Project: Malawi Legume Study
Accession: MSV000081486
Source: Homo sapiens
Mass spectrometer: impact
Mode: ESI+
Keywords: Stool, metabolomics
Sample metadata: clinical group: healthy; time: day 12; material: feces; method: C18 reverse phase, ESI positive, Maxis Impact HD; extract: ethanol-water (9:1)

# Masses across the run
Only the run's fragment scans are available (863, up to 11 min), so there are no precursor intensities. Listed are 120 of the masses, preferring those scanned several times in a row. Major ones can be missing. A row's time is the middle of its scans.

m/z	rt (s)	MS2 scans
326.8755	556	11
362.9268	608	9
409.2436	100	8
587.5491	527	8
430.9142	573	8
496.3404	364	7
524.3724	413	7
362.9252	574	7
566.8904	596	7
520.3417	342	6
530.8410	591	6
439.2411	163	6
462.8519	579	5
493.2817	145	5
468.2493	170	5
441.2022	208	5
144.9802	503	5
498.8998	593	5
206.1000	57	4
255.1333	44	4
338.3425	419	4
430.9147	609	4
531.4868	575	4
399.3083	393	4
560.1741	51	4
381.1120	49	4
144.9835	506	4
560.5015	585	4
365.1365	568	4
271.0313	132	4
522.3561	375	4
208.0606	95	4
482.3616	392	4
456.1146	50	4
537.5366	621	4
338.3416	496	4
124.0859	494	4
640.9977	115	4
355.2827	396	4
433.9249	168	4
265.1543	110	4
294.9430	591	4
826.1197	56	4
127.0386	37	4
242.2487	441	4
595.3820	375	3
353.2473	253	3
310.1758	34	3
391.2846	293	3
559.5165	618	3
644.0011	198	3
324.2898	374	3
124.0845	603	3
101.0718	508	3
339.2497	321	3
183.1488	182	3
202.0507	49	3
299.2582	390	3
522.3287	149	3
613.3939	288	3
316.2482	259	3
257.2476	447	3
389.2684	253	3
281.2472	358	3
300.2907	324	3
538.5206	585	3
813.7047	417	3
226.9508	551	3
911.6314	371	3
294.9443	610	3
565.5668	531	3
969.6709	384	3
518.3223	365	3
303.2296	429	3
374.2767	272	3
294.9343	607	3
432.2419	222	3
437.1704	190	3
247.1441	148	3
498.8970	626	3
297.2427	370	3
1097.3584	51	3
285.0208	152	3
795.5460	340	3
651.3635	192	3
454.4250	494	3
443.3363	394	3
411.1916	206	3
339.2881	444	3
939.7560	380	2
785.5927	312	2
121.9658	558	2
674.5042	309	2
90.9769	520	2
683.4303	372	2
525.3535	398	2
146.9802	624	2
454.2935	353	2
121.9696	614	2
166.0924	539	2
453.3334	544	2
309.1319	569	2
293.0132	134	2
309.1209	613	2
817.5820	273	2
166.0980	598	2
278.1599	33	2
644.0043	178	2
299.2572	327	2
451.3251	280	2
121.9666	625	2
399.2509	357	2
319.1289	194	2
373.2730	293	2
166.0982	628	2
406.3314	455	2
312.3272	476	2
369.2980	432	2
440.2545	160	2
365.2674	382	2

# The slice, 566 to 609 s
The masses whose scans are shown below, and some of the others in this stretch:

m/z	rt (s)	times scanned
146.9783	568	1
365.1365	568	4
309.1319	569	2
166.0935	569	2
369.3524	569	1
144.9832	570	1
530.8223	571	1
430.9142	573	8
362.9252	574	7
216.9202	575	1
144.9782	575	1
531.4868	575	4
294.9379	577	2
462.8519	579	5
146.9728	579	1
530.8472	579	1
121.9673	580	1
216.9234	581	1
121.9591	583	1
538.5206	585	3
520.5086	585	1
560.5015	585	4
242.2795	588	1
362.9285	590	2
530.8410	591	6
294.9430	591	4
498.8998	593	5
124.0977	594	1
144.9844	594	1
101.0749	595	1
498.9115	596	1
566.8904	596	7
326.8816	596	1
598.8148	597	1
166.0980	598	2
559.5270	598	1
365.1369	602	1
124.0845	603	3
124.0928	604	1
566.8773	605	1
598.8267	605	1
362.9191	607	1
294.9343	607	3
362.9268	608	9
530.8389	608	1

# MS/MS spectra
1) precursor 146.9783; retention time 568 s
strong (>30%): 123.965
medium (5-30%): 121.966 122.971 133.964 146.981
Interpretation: Reads as inorganic or metal-containing ion.

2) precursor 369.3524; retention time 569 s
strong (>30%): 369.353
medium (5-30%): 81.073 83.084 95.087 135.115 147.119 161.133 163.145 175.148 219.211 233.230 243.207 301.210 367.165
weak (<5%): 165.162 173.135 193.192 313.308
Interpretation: Assigned product ions: 219.211 C16H27+, 175.148 C13H19+, 161.133 C12H17+. Best ion formula, uncertain: C27H45+.

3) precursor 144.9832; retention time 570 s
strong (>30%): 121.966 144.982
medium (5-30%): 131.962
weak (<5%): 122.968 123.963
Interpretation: Best ion formula, uncertain: C5H2N2NaS+. A better scan would help confirm this. Much of the strong signal is not assigned to this ion.

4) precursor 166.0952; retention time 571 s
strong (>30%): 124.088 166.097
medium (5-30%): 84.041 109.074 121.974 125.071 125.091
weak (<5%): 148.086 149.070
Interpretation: C8H12N3O+; most likely C8H11N3O as [M+H]+. No structure assigned.
Possible structures for C8H11N3O [M+H]+ (probability):
  CC(=O)Nc1ccc(C)c(N)n1 (in silico) (8%)
  CC(=O)Nc1cc(C)cc(N)n1 (in silico) (4%)
  CC(=O)Nc1nc(N)ccc1C (in silico) (3%)
  other (85%)

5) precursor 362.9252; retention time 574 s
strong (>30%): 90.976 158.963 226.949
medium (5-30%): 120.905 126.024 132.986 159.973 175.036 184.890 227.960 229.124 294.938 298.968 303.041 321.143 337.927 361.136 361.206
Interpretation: Reads as salt cluster ion.

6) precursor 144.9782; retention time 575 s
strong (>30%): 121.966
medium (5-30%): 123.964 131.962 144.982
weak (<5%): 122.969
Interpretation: Reads as inorganic or metal-containing ion.

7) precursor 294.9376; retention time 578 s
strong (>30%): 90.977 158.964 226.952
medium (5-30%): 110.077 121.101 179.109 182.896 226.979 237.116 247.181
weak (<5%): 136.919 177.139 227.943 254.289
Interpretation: Reads as salt cluster ion.

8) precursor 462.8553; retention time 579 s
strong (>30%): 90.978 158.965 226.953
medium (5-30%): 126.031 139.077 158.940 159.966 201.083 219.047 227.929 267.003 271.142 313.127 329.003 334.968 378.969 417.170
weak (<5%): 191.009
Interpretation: Reads as inorganic or metal-containing ion.

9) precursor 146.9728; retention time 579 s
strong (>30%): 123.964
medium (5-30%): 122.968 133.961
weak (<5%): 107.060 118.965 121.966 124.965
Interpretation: Reads as inorganic or metal-containing ion.

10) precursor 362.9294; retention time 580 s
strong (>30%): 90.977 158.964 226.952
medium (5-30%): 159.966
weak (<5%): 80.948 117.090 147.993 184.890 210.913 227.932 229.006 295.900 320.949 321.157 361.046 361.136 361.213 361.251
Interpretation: Reads as salt cluster ion.

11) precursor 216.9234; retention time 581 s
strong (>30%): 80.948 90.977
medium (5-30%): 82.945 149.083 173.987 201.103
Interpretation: Reads as inorganic or metal-containing ion.

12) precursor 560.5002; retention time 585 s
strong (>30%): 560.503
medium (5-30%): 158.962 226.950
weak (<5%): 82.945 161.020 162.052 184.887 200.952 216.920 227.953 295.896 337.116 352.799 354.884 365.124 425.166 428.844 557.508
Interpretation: Best ion formula, uncertain: C36H66NO3+. A better scan would help confirm this.

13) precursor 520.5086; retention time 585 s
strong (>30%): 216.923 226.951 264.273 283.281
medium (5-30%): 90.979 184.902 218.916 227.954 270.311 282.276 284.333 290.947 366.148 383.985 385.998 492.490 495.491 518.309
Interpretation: Best ion formula, uncertain: C34H66NO2+. Much of the strong signal is not assigned to this ion.

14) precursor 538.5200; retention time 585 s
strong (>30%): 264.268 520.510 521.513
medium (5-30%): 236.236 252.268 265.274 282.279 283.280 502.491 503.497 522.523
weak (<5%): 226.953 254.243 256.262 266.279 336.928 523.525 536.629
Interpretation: Level 3: Cer 18:1;O2/16:0 | C34H67NO3 | [M+H]+. Double-bond positions are not determined.

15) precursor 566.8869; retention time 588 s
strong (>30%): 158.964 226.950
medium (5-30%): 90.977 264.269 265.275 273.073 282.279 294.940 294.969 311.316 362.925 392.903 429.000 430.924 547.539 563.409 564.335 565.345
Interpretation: Reads as salt cluster ion. A better scan would help confirm this.

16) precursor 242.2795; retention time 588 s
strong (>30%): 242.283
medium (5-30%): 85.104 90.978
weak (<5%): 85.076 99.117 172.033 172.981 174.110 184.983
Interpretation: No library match. Formula: undetermined.

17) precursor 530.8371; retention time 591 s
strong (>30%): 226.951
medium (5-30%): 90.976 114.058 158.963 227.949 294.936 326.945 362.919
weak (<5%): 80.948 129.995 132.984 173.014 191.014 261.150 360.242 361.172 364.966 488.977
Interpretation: Reads as inorganic or metal-containing ion.

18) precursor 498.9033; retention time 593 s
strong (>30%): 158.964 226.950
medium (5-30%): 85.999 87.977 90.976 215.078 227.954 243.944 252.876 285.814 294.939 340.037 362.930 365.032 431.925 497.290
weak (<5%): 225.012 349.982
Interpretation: Reads as salt cluster ion.

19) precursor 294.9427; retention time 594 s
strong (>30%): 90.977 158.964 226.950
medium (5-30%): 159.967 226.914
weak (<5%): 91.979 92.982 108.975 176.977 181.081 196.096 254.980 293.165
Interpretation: Probably not a sample metabolite as such: salt cluster ion, C4O4F6Na3+.

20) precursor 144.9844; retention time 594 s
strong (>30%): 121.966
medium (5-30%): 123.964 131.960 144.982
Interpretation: Best ion formula, uncertain: C5H2N2NaS+. A better scan would help confirm this. Much of the strong signal is not assigned to this ion.

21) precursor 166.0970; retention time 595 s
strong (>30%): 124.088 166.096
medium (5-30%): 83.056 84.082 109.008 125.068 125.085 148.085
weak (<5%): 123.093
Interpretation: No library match. Ranked ion formulas (unconfirmed): C8H12N3O+, score 0.74. The first would be C8H11N3O as [M+H]+. Under C8H12N3O+: fragments: 124.088 C6H10N3+, 84.082 C5H10N+. Mass differences fit H2O to 148.085.

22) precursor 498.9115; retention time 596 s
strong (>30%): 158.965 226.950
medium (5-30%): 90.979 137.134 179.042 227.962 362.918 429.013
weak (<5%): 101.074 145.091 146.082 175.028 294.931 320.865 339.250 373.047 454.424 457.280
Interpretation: Reads as inorganic or metal-containing ion.

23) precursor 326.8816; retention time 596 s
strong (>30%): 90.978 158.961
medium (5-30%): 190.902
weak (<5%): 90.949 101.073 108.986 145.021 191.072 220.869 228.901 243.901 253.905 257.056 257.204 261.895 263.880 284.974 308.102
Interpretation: Reads as inorganic or metal-containing ion.

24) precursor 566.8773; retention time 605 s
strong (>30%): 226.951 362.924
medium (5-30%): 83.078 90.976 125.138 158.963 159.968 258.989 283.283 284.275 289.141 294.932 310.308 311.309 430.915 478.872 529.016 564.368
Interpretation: Reads as inorganic or metal-containing ion. A better scan would help confirm this.

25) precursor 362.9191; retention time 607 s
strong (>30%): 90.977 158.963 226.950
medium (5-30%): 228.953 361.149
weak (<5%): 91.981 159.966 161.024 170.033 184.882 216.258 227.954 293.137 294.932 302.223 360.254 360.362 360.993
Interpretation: Reads as inorganic or metal-containing ion.

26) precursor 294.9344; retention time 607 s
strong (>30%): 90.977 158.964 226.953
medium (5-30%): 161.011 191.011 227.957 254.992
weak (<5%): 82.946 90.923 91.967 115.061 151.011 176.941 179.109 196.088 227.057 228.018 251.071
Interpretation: Reads as inorganic or metal-containing ion.

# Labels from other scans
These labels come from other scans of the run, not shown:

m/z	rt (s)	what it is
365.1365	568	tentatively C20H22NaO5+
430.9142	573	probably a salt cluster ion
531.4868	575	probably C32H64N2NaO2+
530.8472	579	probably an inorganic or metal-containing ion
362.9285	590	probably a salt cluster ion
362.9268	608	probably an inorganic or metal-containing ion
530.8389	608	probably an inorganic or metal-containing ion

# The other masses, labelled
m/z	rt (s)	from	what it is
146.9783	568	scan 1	probably an inorganic or metal-containing ion
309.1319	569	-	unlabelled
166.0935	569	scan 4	probably C8H11N3O [M+H]+
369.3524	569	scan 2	tentatively C27H45+
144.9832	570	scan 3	tentatively C5H2N2NaS+ (the spectrum may be mixed)
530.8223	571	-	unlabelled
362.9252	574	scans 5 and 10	probably a salt cluster ion
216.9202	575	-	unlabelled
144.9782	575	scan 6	probably an inorganic or metal-containing ion
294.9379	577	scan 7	probably a salt cluster ion
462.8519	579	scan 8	probably an inorganic or metal-containing ion
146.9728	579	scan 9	probably an inorganic or metal-containing ion
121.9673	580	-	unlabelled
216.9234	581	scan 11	probably an inorganic or metal-containing ion
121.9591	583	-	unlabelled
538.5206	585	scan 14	Cer 18:1;O2/16:0, C34H67NO3 [M+H]+
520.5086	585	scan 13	tentatively C34H66NO2+ (the spectrum may be mixed)
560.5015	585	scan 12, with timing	tentatively C36H66NO3+, though it may just be [M+Na]+ of the molecule that gives 538.5206 (Cer 18:1;O2/16:0)
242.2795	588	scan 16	unlabelled
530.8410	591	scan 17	probably an inorganic or metal-containing ion
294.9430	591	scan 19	probably a salt cluster ion
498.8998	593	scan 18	probably a salt cluster ion
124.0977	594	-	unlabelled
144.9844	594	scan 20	tentatively C5H2N2NaS+ (the spectrum may be mixed)
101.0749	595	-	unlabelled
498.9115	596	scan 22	probably an inorganic or metal-containing ion
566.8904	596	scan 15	probably a salt cluster ion
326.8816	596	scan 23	probably an inorganic or metal-containing ion
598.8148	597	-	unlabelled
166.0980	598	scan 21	unlabelled
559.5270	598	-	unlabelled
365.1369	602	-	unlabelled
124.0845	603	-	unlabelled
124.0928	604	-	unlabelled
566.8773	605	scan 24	probably an inorganic or metal-containing ion
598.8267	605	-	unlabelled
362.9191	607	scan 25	probably an inorganic or metal-containing ion
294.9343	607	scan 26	probably an inorganic or metal-containing ion